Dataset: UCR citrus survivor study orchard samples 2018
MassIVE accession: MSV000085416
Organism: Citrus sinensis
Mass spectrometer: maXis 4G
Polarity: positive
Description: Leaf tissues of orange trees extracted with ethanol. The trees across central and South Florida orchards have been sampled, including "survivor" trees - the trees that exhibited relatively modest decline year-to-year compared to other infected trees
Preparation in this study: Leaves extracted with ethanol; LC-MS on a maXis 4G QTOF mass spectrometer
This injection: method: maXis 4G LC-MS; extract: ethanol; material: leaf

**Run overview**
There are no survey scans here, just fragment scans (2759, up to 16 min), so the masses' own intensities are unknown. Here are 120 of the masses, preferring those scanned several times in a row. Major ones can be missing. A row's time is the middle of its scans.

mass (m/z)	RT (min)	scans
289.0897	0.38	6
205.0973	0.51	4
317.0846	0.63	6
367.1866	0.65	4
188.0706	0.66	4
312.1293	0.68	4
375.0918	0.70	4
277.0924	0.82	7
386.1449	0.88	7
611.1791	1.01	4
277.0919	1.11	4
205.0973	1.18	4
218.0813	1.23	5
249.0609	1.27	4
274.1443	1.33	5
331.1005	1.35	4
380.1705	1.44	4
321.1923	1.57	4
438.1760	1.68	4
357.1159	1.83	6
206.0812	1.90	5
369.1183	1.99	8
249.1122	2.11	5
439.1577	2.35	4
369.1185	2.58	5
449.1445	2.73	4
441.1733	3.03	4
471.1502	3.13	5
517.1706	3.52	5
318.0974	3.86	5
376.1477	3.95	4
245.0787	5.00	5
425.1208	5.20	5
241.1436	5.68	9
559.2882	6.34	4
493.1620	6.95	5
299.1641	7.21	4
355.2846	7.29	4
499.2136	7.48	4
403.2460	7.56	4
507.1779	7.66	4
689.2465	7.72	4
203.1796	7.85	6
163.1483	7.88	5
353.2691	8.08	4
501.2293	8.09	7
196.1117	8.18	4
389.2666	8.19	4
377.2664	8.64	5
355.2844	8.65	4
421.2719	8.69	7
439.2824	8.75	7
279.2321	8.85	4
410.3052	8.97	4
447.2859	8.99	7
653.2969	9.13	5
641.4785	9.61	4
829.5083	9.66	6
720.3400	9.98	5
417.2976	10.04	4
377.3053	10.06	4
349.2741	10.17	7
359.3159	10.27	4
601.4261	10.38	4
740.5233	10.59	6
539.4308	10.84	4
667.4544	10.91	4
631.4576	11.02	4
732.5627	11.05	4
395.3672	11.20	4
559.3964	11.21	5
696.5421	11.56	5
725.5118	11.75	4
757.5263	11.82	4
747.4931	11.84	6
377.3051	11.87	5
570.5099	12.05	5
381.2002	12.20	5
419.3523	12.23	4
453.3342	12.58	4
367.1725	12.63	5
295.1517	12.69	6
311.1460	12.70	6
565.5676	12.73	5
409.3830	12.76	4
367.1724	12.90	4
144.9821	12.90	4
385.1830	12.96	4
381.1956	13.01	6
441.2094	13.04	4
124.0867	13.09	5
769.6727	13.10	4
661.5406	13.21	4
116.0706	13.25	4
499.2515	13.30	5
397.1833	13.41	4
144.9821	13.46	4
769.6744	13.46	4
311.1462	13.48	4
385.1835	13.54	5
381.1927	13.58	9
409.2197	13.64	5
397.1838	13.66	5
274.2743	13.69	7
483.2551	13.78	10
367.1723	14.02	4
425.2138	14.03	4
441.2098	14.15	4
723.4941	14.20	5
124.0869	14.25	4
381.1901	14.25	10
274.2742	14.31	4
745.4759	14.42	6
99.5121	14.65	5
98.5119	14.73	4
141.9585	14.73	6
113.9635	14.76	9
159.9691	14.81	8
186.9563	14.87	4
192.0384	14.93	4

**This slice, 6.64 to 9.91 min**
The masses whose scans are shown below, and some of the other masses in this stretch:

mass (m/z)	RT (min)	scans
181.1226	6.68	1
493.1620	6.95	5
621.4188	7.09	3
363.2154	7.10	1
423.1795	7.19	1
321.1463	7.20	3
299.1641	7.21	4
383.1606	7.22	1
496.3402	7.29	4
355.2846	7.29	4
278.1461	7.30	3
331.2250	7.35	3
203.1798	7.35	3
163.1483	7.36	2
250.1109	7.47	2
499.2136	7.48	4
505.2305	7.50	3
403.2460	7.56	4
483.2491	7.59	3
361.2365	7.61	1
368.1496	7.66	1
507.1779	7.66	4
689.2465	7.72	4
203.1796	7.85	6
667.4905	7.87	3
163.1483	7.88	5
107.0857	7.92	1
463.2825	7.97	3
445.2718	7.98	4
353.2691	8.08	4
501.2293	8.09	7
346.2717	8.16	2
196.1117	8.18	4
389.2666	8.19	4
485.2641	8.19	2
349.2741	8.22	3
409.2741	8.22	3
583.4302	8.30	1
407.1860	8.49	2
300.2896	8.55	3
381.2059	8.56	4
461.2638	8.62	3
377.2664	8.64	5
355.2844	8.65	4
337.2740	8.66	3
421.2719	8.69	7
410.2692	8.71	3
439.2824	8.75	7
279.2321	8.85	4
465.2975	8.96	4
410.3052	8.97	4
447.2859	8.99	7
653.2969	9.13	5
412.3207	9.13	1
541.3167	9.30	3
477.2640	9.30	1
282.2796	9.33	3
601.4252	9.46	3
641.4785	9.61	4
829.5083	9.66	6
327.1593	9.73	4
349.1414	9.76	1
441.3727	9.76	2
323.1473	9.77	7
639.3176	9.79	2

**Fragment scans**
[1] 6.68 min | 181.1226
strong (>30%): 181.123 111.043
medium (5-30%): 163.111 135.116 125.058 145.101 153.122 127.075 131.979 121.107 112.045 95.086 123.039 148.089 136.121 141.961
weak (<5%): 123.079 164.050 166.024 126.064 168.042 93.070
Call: C11H17O2+; most likely C11H16O2 as [M+H]+. No structure assigned. (p = 0.90).
Peak formulas, by exact mass: m/z 181.123 C11H17O2+ (precursor); m/z 163.111 C11H15O+ loss of H2O; m/z 145.101 C11H13+ loss of 2 H2O; m/z 135.116 C10H15+ loss of CH2O2; m/z 127.075 C7H11O2+ loss of C4H6; m/z 111.043 C6H7O2+ loss of C5H10; m/z 95.086 C7H11+ loss of C4H6O2; m/z 93.070 C7H9+ loss of C4H8O2
Structure candidates for C11H16O2 [M+H]+, most likely first: Dihydroactinidiolide, CC1(C)CCCC2(C)OC(=O)C=C12, p=0.26; 2,2,3-trimethyl-3,5,6,7-tetrahydro-1-benzofuran-4-one, CC1C2=C(CCCC2=O)OC1(C)C, p=0.11; C=C1C(=O)OCC2(C)CCCCC12, p=0.09; none of these, p=0.54

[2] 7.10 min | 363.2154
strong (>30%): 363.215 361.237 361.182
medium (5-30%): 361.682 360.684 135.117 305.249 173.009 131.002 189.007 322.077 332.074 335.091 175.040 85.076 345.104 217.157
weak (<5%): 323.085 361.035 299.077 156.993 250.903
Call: By mass alone: 135.117 C10H15+, 85.076 C4H9N2+. No formula scored well. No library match.

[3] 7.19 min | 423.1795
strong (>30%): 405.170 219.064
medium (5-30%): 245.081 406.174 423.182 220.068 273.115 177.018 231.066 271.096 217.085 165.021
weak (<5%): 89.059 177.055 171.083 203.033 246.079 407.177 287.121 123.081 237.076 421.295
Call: C25H27O6+; most likely C25H26O6 as [M+H]+. No structure assigned. (p = 0.97).
Peak formulas, by exact mass: m/z 423.182 C25H27O6+ (precursor); m/z 405.170 C25H25O5+ loss of H2O; m/z 271.096 C16H15O4+; m/z 245.081 C14H13O4+; m/z 231.066 C13H11O4+; m/z 219.064 C12H11O4+; m/z 217.085 C13H13O3+; m/z 177.055 C10H9O3+; m/z 177.018 C9H5O4+
Structure candidates for C25H26O6 [M+H]+, most likely first: C=C(C)C(O)Cc1cc(C2CC(=O)c3c(O)cc4c(c3O2)C=CC(C)(C)O4)ccc1O (in silico), p=0.15; none of these, p=0.85

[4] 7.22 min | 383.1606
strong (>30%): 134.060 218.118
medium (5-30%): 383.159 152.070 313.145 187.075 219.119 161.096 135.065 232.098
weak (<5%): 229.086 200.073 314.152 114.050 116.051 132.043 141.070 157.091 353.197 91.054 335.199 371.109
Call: C21H23N2O5+; most likely C21H22N2O5 as [M+H]+. No structure assigned. (p = 0.92).
Peak formulas, by exact mass: m/z 383.159 C21H23N2O5+ (precursor); m/z 232.098 C13H14NO3+; m/z 218.118 C13H16NO2+; m/z 187.075 C12H11O2+; m/z 161.096 C11H13O+; m/z 152.070 C8H10NO2+; m/z 134.060 C8H8NO+

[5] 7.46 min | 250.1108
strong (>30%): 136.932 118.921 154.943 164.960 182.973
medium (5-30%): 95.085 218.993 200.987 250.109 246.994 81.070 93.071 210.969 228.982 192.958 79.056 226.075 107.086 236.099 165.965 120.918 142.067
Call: Ion formula probably C10H20NO4S+. The call may need more than this one scan. Much of the strong signal is not assigned to this ion.

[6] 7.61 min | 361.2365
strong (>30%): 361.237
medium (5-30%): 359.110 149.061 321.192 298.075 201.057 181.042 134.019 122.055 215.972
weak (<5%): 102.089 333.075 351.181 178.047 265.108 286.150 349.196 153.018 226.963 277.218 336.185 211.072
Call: Ion formula probably C20H34NaO4+. A better scan would help confirm this.

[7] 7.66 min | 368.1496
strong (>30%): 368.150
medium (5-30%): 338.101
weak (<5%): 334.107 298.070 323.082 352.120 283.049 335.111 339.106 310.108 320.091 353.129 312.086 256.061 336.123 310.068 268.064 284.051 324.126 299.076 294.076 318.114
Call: C21H22NO5+; most likely C21H21NO5 as [M+H]+. No structure assigned. (p = 0.97). Likely class: Quinolines and derivatives.
Peak formulas, by exact mass: m/z 368.150 C21H22NO5+ (precursor); m/z 338.101 C19H16NO5+ loss of C2H6; m/z 336.123 C20H18NO4+ loss of CH4O; m/z 334.107 C20H16NO4+; m/z 320.091 C19H14NO4+; m/z 312.086 C17H14NO5+ loss of C4H8; m/z 310.108 C18H16NO4+ loss of C3H6O; m/z 298.070 C16H12NO5+ loss of C5H10; m/z 294.076 C17H12NO4+ loss of C4H10O

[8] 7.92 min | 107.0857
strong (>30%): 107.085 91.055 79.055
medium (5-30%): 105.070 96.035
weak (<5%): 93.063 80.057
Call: Composition C8H11+; not identified further. (p = 1.00).
Peak formulas, by exact mass: m/z 107.085 C8H11+ (precursor); m/z 91.055 C7H7+ loss of CH4; m/z 79.055 C6H7+ loss of C2H4
Structure candidates for C8H12O [M+H-H2O]+, most likely first: 2,5-dimethylcyclohexa-2,4-dien-1-ol, CC1=CC=C(C)C(O)C1, p=0.07; 1,5-dimethylcyclohexa-2,4-dien-1-ol, CC1=CC=CC(C)(O)C1, p=0.06; 1,4-dimethylcyclohexa-2,4-dien-1-ol, CC1=CCC(C)(O)C=C1, p=0.05; none of these, p=0.82

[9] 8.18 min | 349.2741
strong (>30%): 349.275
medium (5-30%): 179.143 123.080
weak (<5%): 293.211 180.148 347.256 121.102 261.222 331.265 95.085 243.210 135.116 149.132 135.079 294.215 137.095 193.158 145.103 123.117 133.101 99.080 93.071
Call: C22H37O3+; most likely C22H36O3 as [M+H]+. No structure assigned. (p = 0.93).
Peak formulas, by exact mass: m/z 349.275 C22H37O3+ (precursor); m/z 293.211 C18H29O3+ loss of C4H8; m/z 261.222 C18H29O+ loss of C4H8O2; m/z 179.143 C12H19O+; m/z 123.080 C8H11O+; m/z 95.085 C7H11+
Structure candidates for C22H36O3 [M+H]+, most likely first: 12,15-Epoxy-13,14-dimethyleicosa-10,12,14-trienoic acid, CCCCCc1oc(C=CCCCCCCCCC(=O)O)c(C)c1C, p=0.50; 10-(4-octylfuran-3-yl)dec-8-enoic acid, CCCCCCCCc1cocc1CC=CCCCCCCC(=O)O, p=0.04; none of these, p=0.46

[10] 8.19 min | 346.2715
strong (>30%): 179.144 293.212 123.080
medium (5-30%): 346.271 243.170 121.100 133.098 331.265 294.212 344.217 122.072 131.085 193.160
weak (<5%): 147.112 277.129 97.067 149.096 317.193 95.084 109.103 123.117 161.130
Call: Composition C20H37NNaO2+; not identified further. This ion alone may not settle the call. (p = 0.90).
Peak formulas, by exact mass: m/z 346.271 C20H37NNaO2+ (precursor); m/z 179.144 C12H19O+; m/z 149.096 C10H13O+; m/z 131.085 C10H11+; m/z 123.080 C8H11O+

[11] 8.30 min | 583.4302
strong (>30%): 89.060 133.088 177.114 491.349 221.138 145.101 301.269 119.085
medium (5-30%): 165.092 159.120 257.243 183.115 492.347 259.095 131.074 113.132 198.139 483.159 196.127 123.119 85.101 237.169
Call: By mass alone: 145.101 C11H13+, 119.085 C9H11+, 89.060 C4H9O2+, 85.101 C6H13+. Often a marker: 89.060 (polyethylene glycol unit); isomers are possible. No formula scored well. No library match.

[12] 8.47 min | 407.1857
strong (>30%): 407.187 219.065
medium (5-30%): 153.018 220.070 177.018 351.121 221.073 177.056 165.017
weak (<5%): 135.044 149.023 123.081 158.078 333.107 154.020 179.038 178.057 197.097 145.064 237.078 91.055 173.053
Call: C25H27O5+; most likely C25H26O5 as [M+H]+. No structure assigned. (p = 0.92).
Peak formulas, by exact mass: m/z 407.187 C25H27O5+ (precursor); m/z 219.065 C12H11O4+; m/z 177.018 C9H5O4+; m/z 165.017 C8H5O4+; m/z 153.018 C7H5O4+; m/z 149.023 C8H5O3+; m/z 135.044 C8H7O2+
Structure candidates for C25H26O5 [M+H]+, most likely first: CC(C)=CCc1cccc(C2CC(=O)c3c(O)cc4c(c3O2)C=CC(C)(C)O4)c1O, p=0.08; CC(C)=CCc1cc(C2CC(=O)c3c(O)cc4c(c3O2)C=CC(C)(C)O4)ccc1O, p=0.05; none of these, p=0.87

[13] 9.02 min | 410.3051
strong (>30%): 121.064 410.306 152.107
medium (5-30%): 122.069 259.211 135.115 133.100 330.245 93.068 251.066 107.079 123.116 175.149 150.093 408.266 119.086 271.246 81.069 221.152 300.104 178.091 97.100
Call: C27H40NO2+; most likely C27H39NO2 as [M+H]+. No structure assigned. (p = 0.74).
Peak formulas, by exact mass: m/z 410.306 C27H40NO2+ (precursor); m/z 152.107 C9H14NO+; m/z 123.116 C9H15+; m/z 121.064 C8H9O+; m/z 119.086 C9H11+; m/z 81.069 C6H9+

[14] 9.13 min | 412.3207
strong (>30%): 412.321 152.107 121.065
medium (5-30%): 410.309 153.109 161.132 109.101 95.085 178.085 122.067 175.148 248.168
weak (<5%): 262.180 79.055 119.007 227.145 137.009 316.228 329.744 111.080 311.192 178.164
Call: Composition C27H42NO2+; not identified further. (p = 0.98).
Peak formulas, by exact mass: m/z 412.321 C27H42NO2+ (precursor); m/z 316.228 C20H30NO2+ loss of C7H12; m/z 262.180 C16H24NO2+; m/z 178.085 C10H12NO2+; m/z 175.148 C13H19+; m/z 161.132 C12H17+; m/z 152.107 C9H14NO+; m/z 121.065 C8H9O+; m/z 111.080 C7H11O+; m/z 109.101 C8H13+; m/z 95.085 C7H11+; m/z 79.055 C6H7+

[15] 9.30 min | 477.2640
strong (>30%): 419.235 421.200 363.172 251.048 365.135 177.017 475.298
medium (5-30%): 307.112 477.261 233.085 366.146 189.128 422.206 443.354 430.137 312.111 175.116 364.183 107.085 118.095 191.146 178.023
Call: Composition C30H37O5+; not identified further. A better scan would help confirm this.

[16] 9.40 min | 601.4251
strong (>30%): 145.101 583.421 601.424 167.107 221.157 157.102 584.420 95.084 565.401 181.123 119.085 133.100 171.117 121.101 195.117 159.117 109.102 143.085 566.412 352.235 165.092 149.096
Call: Composition C40H57O4+; not identified further. (p = 1.00). Likely class: Prenol lipids.
Peak formulas, by exact mass: m/z 601.424 C40H57O4+ (precursor); m/z 566.412 C40H54O2+•; m/z 195.117 C15H15+; m/z 181.123 C11H17O2+; m/z 171.117 C13H15+; m/z 167.107 C10H15O2+; m/z 165.092 C10H13O2+; m/z 159.117 C12H15+; m/z 149.096 C10H13O+; m/z 145.101 C11H13+; m/z 143.085 C11H11+; m/z 133.100 C10H13+; m/z 121.101 C9H13+; m/z 119.085 C9H11+; m/z 109.102 C8H13+

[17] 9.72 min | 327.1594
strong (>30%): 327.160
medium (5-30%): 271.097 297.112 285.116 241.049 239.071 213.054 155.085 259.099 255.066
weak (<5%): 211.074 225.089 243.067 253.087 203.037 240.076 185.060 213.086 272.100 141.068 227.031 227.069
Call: Composition C20H23O4+; not identified further. A better scan would help confirm this.

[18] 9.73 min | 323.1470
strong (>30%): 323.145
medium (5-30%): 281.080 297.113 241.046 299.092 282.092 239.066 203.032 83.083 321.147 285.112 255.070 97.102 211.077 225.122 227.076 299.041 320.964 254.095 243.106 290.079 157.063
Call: No formula scored well. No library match.

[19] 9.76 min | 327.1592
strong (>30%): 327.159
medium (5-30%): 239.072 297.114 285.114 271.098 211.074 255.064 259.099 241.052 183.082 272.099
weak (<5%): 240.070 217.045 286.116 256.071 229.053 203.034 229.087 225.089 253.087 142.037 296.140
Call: Composition C20H23O4+; not identified further. A better scan would help confirm this.

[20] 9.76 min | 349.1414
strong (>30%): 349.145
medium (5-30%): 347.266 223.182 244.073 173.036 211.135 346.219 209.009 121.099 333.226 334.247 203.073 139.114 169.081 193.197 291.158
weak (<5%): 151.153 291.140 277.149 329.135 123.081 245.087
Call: Neutral losses: HF to 329.135. By mass alone: 123.081 C8H11O+. No formula scored well. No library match.

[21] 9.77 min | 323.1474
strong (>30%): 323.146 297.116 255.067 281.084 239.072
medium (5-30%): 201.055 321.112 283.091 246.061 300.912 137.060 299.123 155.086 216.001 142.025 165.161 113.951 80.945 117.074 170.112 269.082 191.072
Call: By mass alone: 137.060 C8H9O2+. No formula scored well. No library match.

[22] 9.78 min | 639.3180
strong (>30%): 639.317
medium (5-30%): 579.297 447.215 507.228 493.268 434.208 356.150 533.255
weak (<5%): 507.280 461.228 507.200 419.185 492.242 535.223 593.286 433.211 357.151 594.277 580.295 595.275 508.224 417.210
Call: C37H43N4O6+; most likely C37H42N4O6 as [M+H]+. No structure assigned. (p = 0.75).
Peak formulas, by exact mass: m/z 639.317 C37H43N4O6+ (precursor); m/z 579.297 C35H39N4O4+ loss of C2H4O2; m/z 535.223 C33H31N2O5+; m/z 533.255 C33H33N4O3+; m/z 507.228 C32H31N2O4+; m/z 492.242 C35H30N3+; m/z 447.215 C26H29N3O4+•; m/z 434.208 C25H28N3O4+; m/z 433.211 C26H29N2O4+; m/z 419.185 C26H27O5+; m/z 357.151 C27H19N+•; m/z 356.150 C20H22NO5+
Structure candidates for C37H42N4O6 [M+H]+, most likely first: C=CC1=C(C)c2cc3[nH]c(c(CC(=O)OC)c4nc(cc5[nH]c(cc1n2)c(C)c5CC)C(C)=C4C(=O)OC)C(CCC(=O)OC)C3C, p=0.21; C=Cc1c(C)c2cc3nc(c(CC(=O)OC)c4nc(cc5[nH]c(cc1[nH]2)c(C)c5CC)C(C)=C4C(=O)OC)C(CCC(=O)OC)C3C, p=0.21; C=Cc1c(C)c2cc3nc(c(CC(=O)OC)c4[nH]c(cc5nc(cc1[nH]2)C(C)=C5CC)c(C)c4C(=O)OC)C(CCC(=O)OC)C3C, p=0.05; C=CC1=C(C)c2cc3nc(c(CC(=O)OC)c4[nH]c(cc5[nH]c(cc1n2)c(C)c5CC)c(C)c4C(=O)OC)C(CCC(=O)OC)C3C, p=0.03; none of these, p=0.50

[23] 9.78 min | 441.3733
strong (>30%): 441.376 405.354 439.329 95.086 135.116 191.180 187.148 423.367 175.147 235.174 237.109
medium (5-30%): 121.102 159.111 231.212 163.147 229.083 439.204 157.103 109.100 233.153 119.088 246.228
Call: By mass alone: 95.086 C7H11+. No formula scored well. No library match.

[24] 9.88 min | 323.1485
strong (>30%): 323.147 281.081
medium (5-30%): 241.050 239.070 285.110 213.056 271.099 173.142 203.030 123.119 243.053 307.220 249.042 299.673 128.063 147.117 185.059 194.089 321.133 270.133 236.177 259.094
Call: Neutral losses: C6H8O6 to 147.117. By mass alone: 147.117 C11H15+. No formula scored well. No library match.

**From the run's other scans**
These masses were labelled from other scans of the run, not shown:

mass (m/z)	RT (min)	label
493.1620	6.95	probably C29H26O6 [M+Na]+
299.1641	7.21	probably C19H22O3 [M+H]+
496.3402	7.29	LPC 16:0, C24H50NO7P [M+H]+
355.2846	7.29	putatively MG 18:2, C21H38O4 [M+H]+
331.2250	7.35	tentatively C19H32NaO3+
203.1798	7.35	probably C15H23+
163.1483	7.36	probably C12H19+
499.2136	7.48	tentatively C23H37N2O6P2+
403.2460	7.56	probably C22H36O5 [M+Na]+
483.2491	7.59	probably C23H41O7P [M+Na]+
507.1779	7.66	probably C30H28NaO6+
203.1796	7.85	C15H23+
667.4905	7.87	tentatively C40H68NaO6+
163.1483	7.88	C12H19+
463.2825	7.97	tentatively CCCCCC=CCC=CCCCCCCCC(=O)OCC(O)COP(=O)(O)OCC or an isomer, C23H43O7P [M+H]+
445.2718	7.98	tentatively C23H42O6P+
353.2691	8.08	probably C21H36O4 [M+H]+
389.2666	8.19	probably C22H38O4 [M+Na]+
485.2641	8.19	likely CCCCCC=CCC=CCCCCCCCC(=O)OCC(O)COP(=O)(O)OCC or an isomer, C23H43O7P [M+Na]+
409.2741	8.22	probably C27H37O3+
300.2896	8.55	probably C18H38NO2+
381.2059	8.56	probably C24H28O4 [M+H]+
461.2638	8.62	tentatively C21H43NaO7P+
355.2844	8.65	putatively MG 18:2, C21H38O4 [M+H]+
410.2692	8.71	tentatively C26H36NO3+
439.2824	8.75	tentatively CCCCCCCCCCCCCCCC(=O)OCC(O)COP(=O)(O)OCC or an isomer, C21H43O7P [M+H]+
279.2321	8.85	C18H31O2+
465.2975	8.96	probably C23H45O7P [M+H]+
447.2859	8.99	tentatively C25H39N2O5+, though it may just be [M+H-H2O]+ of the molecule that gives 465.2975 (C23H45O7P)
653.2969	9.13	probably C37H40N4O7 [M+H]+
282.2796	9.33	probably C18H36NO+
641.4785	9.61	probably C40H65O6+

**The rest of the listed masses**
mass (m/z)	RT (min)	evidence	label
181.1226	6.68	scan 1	probably C11H16O2 [M+H]+
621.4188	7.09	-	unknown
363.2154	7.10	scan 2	unknown
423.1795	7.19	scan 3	probably C25H26O6 [M+H]+
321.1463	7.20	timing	probably [M+Na]+ of the molecule that gives 299.1641 (C19H22O3)
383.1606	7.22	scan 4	probably C21H22N2O5 [M+H]+
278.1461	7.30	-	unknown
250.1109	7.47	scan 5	tentatively C10H20NO4S+ (the spectrum may be mixed)
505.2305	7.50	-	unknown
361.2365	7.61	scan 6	tentatively C20H34NaO4+
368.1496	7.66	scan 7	probably C21H21NO5 [M+H]+
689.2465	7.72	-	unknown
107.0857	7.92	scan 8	C8H11+
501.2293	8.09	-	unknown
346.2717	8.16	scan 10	probably C20H37NNaO2+
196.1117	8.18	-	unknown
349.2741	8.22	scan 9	probably C22H36O3 [M+H]+
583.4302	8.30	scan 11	unknown
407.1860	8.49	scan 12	probably C25H26O5 [M+H]+
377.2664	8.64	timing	probably [M+Na]+ of the molecule that gives 355.2844 (putatively MG 18:2)
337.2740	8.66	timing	probably [M+H-H2O]+ of the molecule that gives 355.2844 (putatively MG 18:2)
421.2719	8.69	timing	probably [M+H-H2O]+ of the molecule that gives 439.2824 (tentatively CCCCCCCCCCCCCCCC(=O)OCC(O)COP(=O)(O)OCC or an isomer)
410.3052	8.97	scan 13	probably C27H39NO2 [M+H]+
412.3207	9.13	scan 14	C27H42NO2+
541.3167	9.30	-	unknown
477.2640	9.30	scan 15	probably C30H37O5+
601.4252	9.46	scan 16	C40H57O4+
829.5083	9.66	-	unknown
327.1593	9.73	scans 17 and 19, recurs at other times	probably C20H23O4+ (perhaps background, or a peak's tail)
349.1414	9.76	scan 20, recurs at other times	unknown (perhaps background, or a peak's tail)
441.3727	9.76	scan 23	unknown
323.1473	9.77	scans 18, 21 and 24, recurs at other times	unknown (perhaps background, or a peak's tail)
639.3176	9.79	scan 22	probably C37H42N4O6 [M+H]+

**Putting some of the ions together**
- At 7.21 min, 2 masses probably come from one molecule, C19H22O3: 299.1641 [M+H]+ and 321.1463 [M+Na]+.
- At 8.65 min, 3 masses probably come from one molecule, putatively MG 18:2 (C21H38O4): 355.2844 [M+H]+, 377.2664 [M+Na]+ and 337.2740 [M+H-H2O]+.
- At 8.75 min, 2 masses probably come from one molecule, tentatively CCCCCCCCCCCCCCCC(=O)OCC(O)COP(=O)(O)OCC or an isomer (C21H43O7P): 439.2824 [M+H]+ and 421.2719 [M+H-H2O]+.